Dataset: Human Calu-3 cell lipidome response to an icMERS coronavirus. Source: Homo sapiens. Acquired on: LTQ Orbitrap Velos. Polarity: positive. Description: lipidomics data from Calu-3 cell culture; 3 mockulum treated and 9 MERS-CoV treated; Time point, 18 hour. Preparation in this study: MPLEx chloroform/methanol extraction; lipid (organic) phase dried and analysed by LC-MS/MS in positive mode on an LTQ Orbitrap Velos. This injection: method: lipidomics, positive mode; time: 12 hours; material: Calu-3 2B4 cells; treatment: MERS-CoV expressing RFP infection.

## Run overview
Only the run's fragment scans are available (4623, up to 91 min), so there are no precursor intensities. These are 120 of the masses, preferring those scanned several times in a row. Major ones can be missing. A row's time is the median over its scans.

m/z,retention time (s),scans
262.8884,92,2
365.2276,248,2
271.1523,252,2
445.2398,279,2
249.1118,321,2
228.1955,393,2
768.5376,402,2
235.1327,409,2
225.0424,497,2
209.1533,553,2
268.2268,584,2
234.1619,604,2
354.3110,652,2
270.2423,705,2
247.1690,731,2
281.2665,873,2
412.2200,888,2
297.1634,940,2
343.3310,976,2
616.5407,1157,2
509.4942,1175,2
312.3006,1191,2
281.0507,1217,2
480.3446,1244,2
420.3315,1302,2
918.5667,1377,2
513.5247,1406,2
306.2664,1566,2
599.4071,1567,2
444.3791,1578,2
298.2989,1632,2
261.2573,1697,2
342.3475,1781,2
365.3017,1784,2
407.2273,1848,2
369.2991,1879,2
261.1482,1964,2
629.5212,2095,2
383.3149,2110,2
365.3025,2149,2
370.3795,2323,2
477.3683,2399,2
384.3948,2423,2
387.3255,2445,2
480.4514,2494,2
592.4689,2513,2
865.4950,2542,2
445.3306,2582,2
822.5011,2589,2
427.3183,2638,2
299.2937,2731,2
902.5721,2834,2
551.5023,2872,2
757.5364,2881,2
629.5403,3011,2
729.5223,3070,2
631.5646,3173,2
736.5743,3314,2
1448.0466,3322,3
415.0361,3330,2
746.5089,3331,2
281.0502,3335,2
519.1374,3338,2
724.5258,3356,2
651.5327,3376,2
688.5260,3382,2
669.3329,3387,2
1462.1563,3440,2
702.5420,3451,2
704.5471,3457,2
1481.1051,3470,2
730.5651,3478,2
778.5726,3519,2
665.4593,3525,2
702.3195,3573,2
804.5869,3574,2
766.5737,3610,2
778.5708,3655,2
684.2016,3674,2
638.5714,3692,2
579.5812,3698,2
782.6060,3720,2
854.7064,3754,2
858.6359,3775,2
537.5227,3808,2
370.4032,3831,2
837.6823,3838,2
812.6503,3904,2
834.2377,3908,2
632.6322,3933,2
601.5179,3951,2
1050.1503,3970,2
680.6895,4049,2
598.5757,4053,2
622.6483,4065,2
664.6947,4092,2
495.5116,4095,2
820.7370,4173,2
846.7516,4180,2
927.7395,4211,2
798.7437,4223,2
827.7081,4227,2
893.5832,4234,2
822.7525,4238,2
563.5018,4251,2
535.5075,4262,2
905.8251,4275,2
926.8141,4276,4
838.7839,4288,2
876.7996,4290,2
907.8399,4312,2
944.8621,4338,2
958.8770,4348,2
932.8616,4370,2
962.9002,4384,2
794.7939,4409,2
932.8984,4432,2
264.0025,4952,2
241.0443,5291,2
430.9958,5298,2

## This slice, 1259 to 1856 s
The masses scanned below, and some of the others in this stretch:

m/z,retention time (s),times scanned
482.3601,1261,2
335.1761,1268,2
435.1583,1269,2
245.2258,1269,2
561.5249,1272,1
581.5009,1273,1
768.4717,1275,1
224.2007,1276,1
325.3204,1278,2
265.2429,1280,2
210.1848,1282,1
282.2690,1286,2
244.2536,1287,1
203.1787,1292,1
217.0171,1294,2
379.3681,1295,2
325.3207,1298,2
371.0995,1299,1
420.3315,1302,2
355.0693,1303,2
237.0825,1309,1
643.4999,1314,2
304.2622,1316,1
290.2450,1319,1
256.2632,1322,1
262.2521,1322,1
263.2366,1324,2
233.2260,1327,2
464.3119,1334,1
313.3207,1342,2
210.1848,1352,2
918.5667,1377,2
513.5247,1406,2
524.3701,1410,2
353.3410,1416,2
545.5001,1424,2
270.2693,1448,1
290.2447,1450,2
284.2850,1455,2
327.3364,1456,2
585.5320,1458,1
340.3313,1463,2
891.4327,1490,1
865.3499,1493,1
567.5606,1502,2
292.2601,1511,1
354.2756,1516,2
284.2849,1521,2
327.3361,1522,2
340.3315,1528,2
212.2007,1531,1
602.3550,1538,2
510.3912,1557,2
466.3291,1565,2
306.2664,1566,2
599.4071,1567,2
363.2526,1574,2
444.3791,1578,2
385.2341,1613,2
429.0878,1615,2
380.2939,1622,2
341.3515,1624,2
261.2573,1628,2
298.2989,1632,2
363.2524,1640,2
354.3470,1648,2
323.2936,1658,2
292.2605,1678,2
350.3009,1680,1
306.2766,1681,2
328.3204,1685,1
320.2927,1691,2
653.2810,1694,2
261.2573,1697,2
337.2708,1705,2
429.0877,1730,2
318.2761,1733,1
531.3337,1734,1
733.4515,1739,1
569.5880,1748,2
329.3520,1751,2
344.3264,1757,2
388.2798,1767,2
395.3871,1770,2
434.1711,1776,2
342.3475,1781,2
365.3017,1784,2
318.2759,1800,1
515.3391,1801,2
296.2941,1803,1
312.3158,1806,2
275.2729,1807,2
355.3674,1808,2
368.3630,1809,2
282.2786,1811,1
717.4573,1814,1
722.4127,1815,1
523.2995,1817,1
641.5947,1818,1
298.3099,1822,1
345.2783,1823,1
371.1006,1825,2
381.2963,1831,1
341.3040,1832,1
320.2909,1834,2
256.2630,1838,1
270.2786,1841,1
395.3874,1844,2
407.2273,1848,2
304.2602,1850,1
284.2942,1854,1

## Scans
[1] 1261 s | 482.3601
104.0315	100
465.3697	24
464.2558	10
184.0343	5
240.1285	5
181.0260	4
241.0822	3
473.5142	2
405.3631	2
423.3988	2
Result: The ion is C24H53NO6P+. A better scan would help confirm this. Much of the strong signal is not assigned to this ion.

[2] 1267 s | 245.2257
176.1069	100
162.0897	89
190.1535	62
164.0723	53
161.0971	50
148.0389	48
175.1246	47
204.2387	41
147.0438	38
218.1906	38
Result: Ion formula probably C18H29+. This ion alone may not settle the call. Much of the strong signal is not assigned to this ion.

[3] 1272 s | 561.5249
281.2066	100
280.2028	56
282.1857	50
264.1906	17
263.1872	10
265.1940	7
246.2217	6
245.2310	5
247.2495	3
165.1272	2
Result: Ion formula probably C36H67N2O2+. The selected precursor is its M+2 isotope peak.

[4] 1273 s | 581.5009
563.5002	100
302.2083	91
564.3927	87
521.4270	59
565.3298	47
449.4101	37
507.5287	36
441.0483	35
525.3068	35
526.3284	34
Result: Ion formula probably C36H66N2NaO2+. This ion alone may not settle the call. Much of the strong signal is not assigned to this ion.

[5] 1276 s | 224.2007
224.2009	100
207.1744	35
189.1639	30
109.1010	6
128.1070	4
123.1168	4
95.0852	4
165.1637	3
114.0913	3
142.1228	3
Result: Tentatively the lipid FA 14:2 amide (C14H25NO, [M+H]+). (p = 0.75).
Assigned peaks: 95.0852 = C7H11+; 109.1010 = C8H13+; 114.0913 = C6H12NO+; 123.1168 = C9H15+; 128.1070 = C7H14NO+ (C7H12 lost); 142.1228 = C8H16NO+ (C6H10 lost); 165.1637 = C12H21+ (C2H5NO lost); 189.1639 = C14H21+ (H2O + NH3 lost); 207.1744 = C14H23O+ (NH3 lost); 224.2009 = precursor

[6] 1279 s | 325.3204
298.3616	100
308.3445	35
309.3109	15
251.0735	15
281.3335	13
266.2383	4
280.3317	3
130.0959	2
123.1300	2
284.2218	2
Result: The ion is C20H41N2O+. A better scan would help confirm this. Much of the strong signal is not assigned to this ion.

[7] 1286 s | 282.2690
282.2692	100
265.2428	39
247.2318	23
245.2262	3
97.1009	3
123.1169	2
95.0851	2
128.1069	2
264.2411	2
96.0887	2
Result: Ion formula probably C18H34NO+. The selected precursor is its M+2 isotope peak.

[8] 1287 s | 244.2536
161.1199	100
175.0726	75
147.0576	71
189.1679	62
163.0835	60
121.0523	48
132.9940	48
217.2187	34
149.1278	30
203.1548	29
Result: No annotation.

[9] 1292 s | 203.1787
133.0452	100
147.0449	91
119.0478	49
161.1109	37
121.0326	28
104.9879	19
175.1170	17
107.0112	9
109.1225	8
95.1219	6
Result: The ion is C15H23+. A better scan would help confirm this. Much of the strong signal is not assigned to this ion.

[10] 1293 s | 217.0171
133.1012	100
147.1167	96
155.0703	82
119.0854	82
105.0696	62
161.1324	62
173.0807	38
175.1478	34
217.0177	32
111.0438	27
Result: By mass alone: 111.0438 C6H7O2+.

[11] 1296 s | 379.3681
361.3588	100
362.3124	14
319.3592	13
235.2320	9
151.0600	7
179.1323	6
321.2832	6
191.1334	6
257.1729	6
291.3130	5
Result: Ion formula probably C24H47N2O+. (p = 0.79).
Assigned peaks: 361.3588 = C24H45N2+ (H2O lost)

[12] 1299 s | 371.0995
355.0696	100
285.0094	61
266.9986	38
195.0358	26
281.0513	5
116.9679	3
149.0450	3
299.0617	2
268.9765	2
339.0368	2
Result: Likely siloxane background ion. (p = 0.95)

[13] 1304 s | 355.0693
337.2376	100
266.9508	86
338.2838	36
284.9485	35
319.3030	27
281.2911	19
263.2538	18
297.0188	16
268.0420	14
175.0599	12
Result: Likely siloxane background ion. A better scan would help confirm this. (p = 0.93)

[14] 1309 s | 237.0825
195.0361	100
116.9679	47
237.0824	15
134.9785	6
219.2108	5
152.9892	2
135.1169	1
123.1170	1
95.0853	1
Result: Likely inorganic or metal-containing ion. (p = 0.93)

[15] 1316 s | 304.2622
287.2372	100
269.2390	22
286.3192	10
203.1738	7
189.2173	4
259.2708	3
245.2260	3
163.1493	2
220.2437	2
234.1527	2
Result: The ion is C20H34NO+. A better scan would help confirm this. (p = 0.95).
Assigned peaks: 287.2372 = C20H31O+ (NH3 lost)

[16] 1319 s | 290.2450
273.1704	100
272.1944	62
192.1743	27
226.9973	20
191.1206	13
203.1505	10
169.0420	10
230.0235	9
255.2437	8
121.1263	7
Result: The ion is C17H33NNaO+. This ion alone may not settle the call. Much of the strong signal is not assigned to this ion.

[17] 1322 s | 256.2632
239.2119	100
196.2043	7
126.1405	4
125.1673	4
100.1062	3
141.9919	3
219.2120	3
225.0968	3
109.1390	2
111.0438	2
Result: Ion formula probably C16H34NO+. A better scan would help confirm this. Much of the strong signal is not assigned to this ion.

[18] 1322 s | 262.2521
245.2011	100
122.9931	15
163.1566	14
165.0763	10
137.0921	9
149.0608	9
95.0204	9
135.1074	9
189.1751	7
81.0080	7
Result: The ion is C18H32N+. A better scan would help confirm this. Much of the strong signal is not assigned to this ion.

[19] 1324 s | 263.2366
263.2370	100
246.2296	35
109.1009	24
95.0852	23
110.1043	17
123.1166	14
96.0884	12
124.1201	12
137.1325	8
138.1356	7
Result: The ion is C18H31O+.

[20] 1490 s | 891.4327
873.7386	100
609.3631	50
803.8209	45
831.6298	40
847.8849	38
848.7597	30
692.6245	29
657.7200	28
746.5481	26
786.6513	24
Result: Ion formula probably C44H68NaO17+. Much of the strong signal is not assigned to this ion.

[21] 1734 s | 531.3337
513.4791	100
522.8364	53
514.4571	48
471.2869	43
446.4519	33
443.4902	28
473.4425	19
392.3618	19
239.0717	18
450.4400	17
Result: Unknown.

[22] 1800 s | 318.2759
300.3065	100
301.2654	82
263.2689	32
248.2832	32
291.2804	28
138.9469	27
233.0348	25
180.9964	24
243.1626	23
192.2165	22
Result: Ion formula probably C19H37NNaO+. This ion alone may not settle the call. Much of the strong signal is not assigned to this ion.

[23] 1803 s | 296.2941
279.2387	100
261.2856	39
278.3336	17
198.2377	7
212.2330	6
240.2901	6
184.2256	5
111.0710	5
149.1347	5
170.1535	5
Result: Ion formula probably C19H38NO+. A better scan would help confirm this. Much of the strong signal is not assigned to this ion.

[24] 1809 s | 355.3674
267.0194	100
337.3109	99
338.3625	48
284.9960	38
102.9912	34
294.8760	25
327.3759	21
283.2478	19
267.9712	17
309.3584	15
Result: Likely siloxane background ion. A better scan would help confirm this. (p = 0.93)

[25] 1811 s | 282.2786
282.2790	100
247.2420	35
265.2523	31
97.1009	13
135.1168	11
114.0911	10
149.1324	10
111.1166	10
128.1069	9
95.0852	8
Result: Tentatively the lipid FA 18:1 amide (C18H35NO, [M+H]+). (p = 0.61).
Assigned peaks: 95.0852 = C7H11+; 97.1009 = C7H13+; 111.1166 = C8H15+; 114.0911 = C6H12NO+; 128.1069 = C7H14NO+; 135.1168 = C10H15+; 149.1324 = C11H17+; 247.2420 = C18H31+ (H2O + NH3 lost); 265.2523 = C18H33O+ (NH3 lost); 282.2790 = precursor

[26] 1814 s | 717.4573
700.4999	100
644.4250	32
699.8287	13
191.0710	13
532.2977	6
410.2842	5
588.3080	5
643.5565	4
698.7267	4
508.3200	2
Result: Ion formula probably C42H61N4O6+. A better scan would help confirm this. Much of the strong signal is not assigned to this ion.

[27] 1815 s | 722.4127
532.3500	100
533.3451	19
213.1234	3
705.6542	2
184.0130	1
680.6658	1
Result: [M+Na]+ of C42H57N3O6; best candidate, uncertain: Antioxidant TH-1790, Cc1cc(C(C)(C)C)c(O)c(C)c1Cn1c(=O)n(Cc2c(C)cc(C(C)(C)C)c(O)c2C)c(=O)n(Cc2c(C)cc(C(C)(C)C)c(O)c2C)c1=O. (p = 0.52). Class: Benzene and substituted derivatives. A better scan would help confirm this.
Assigned peaks: 532.3500 = C31H47N3NaO3+
Structure candidates for C42H57N3O6 [M+Na]+, most likely first: 0.52 Antioxidant TH-1790, Cc1cc(C(C)(C)C)c(O)c(C)c1Cn1c(=O)n(Cc2c(C)cc(C(C)(C)C)c(O)c2C)c(=O)n(Cc2c(C)cc(C(C)(C)C)c(O)c2C)c1=O; 0.03 CCc1cc(Cn2c(=O)n(Cc3cc(CC)c(O)c(C(C)(C)C)c3)c(=O)n(Cc3cc(CC)c(O)c(C(C)(C)C)c3)c2=O)cc(C(C)(C)C)c1O; 0.03 CC(C)c1cc(Cn2c(=O)n(Cc3cc(C(C)C)c(O)c(C(C)C)c3)c(=O)n(Cc3cc(C(C)C)c(O)c(C(C)C)c3)c2=O)cc(C(C)C)c1O; 0.42 other

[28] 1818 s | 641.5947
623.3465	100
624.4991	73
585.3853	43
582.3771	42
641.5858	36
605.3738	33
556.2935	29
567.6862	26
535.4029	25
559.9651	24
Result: The ion is C40H78N2NaO2+. This ion alone may not settle the call. Much of the strong signal is not assigned to this ion.

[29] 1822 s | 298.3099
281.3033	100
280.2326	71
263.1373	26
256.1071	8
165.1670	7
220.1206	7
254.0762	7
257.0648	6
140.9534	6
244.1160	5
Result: Ion formula probably C19H40NO+. Much of the strong signal is not assigned to this ion.

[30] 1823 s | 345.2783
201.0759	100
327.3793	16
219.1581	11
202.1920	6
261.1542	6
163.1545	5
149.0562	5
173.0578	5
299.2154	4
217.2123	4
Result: The ion is C23H37O2+. A better scan would help confirm this. Much of the strong signal is not assigned to this ion.

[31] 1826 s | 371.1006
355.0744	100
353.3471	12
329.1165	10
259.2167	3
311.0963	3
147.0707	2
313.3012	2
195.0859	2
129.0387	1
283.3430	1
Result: Likely siloxane background ion. A better scan would help confirm this. (p = 0.93)

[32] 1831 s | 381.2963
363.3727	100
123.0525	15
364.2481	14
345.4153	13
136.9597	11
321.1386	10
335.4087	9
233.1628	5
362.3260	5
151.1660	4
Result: Ion formula probably C21H42NaO4+. This ion alone may not settle the call. Much of the strong signal is not assigned to this ion.

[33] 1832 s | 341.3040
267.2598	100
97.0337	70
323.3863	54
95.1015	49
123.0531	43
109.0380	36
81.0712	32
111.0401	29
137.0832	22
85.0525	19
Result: Ion formula probably C21H41O3+. A better scan would help confirm this. Much of the strong signal is not assigned to this ion.

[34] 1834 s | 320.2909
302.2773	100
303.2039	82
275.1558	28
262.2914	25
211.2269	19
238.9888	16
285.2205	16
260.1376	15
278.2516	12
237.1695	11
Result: Ion formula probably C19H39NNaO+. This ion alone may not settle the call. Much of the strong signal is not assigned to this ion.

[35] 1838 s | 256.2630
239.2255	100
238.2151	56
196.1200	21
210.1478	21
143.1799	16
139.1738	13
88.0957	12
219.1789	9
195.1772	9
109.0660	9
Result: Ion formula probably C16H34NO+. Much of the strong signal is not assigned to this ion.

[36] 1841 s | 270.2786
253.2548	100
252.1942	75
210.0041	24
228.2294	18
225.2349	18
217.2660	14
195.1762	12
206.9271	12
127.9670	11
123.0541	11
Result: Ion formula probably C17H36NO+. Much of the strong signal is not assigned to this ion.

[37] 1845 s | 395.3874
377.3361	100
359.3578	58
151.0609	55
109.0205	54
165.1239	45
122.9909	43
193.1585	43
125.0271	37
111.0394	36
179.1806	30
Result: The ion is C26H51O2+. A better scan would help confirm this. Much of the strong signal is not assigned to this ion.

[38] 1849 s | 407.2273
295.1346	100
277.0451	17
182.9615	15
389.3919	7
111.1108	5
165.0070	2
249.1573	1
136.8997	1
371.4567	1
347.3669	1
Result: The ion is C20H39O4S2+. A better scan would help confirm this. Much of the strong signal is not assigned to this ion.

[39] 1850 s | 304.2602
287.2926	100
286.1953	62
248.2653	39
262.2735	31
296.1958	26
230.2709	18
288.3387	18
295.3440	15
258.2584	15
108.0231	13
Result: Ion formula probably C18H35NNaO+. This ion alone may not settle the call. Much of the strong signal is not assigned to this ion.

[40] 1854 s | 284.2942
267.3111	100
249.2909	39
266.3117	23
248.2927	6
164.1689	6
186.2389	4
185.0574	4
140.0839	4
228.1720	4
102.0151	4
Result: Ion formula probably C18H38NO+. Much of the strong signal is not assigned to this ion.

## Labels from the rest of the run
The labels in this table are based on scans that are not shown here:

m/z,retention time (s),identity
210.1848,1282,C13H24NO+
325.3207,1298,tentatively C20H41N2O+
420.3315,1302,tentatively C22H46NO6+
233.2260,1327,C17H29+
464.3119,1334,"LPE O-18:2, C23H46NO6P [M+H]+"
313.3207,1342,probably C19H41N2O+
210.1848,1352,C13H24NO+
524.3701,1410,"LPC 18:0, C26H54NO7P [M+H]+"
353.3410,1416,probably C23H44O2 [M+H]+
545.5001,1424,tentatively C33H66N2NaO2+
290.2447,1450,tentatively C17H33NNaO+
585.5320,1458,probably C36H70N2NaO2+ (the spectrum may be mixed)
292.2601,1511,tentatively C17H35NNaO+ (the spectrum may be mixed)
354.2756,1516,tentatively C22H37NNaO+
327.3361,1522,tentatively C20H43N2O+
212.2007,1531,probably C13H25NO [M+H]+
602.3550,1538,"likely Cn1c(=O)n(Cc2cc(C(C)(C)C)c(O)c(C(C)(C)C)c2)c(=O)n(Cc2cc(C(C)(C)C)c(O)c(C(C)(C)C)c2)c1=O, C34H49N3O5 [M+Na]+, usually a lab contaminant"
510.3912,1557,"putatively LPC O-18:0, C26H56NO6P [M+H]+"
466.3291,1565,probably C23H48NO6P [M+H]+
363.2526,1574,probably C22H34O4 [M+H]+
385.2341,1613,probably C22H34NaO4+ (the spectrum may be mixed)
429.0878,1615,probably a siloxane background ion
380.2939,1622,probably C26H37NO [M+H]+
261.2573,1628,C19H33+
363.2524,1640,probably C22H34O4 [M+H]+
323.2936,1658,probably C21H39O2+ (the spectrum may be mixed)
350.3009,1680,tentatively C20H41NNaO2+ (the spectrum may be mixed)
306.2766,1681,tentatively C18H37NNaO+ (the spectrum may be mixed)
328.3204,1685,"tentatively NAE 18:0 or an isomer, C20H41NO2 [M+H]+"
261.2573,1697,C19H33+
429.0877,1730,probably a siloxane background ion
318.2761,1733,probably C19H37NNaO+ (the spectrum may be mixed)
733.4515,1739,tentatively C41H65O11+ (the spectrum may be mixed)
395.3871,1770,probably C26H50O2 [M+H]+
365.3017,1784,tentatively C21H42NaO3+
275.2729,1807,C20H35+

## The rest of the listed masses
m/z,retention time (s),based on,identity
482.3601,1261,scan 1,probably C24H53NO6P+ (the spectrum may be mixed)
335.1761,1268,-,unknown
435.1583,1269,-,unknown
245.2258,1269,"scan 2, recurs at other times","tentatively C18H29+ (the spectrum may be mixed) (perhaps background, or a peak's tail)"
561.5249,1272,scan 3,perhaps an isotope peak of C36H67N2O2+
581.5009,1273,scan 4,tentatively C36H66N2NaO2+ (the spectrum may be mixed)
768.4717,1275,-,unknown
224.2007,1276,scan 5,"tentatively FA 14:2 amide, C14H25NO [M+H]+"
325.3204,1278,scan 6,probably C20H41N2O+ (the spectrum may be mixed)
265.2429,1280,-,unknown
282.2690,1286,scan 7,perhaps an isotope peak of C18H34NO+
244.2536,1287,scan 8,unknown
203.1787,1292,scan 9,probably C15H23+ (the spectrum may be mixed)
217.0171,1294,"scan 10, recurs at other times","unknown (perhaps background, or a peak's tail)"
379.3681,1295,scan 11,tentatively C24H47N2O+
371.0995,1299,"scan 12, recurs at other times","probably a siloxane background ion (perhaps background, or a peak's tail)"
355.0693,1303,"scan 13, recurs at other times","probably a siloxane background ion (perhaps background, or a peak's tail)"
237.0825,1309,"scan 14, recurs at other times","probably an inorganic or metal-containing ion (perhaps background, or a peak's tail)"
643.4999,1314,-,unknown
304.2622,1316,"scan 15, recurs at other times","probably C20H34NO+ (perhaps background, or a peak's tail)"
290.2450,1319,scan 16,probably C17H33NNaO+ (the spectrum may be mixed)
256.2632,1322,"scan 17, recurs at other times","tentatively C16H34NO+ (the spectrum may be mixed) (perhaps background, or a peak's tail)"
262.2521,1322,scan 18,probably C18H32N+ (the spectrum may be mixed)
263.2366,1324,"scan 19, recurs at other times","probably C18H31O+ (perhaps background, or a peak's tail)"
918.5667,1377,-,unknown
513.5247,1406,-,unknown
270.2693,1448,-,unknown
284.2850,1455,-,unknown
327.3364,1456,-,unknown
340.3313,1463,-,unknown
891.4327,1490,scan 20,tentatively C44H68NaO17+ (the spectrum may be mixed)
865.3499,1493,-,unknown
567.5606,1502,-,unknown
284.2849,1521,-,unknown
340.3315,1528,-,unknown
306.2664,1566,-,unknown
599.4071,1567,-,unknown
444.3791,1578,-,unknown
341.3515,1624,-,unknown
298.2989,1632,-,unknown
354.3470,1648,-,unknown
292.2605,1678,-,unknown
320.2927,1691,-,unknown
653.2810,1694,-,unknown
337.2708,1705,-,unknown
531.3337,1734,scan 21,unknown
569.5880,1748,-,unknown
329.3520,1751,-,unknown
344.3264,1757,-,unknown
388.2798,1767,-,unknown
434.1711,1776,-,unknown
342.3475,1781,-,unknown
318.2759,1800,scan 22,tentatively C19H37NNaO+ (the spectrum may be mixed)
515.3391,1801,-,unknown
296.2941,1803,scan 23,tentatively C19H38NO+ (the spectrum may be mixed)
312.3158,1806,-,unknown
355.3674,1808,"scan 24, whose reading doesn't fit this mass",unknown
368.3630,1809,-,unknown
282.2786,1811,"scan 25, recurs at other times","tentatively FA 18:1 amide, C18H35NO [M+H]+, usually a lab contaminant (perhaps background, or a peak's tail)"
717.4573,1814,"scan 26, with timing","probably [M+NH4]+ of the molecule that gives 722.4127 (tentatively Antioxidant TH-1790), usually a lab contaminant"
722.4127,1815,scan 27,"tentatively Antioxidant TH-1790, C42H57N3O6 [M+Na]+, usually a lab contaminant"
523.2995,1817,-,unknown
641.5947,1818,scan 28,probably C40H78N2NaO2+ (the spectrum may be mixed)
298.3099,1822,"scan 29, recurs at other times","tentatively C19H40NO+ (the spectrum may be mixed) (perhaps background, or a peak's tail)"
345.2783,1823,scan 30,probably C23H37O2+ (the spectrum may be mixed)
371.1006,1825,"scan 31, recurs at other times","probably a siloxane background ion (perhaps background, or a peak's tail)"
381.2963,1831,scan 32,tentatively C21H42NaO4+ (the spectrum may be mixed)
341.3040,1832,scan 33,tentatively C21H41O3+ (the spectrum may be mixed)
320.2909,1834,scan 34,tentatively C19H39NNaO+ (the spectrum may be mixed)
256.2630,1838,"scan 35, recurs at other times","tentatively C16H34NO+ (the spectrum may be mixed) (perhaps background, or a peak's tail)"
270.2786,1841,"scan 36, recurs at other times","tentatively C17H36NO+ (the spectrum may be mixed) (perhaps background, or a peak's tail)"
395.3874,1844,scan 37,probably C26H51O2+ (the spectrum may be mixed)
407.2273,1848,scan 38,probably C20H39O4S2+ (the spectrum may be mixed)
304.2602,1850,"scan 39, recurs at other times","tentatively C18H35NNaO+ (the spectrum may be mixed) (perhaps background, or a peak's tail)"
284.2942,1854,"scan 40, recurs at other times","tentatively C18H38NO+ (the spectrum may be mixed) (perhaps background, or a peak's tail)"

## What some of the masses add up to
- At 1815 s, 2 masses probably come from one molecule, tentatively Antioxidant TH-1790 (C42H57N3O6), usually a lab contaminant: 722.4127 [M+Na]+ and 717.4573 [M+NH4]+.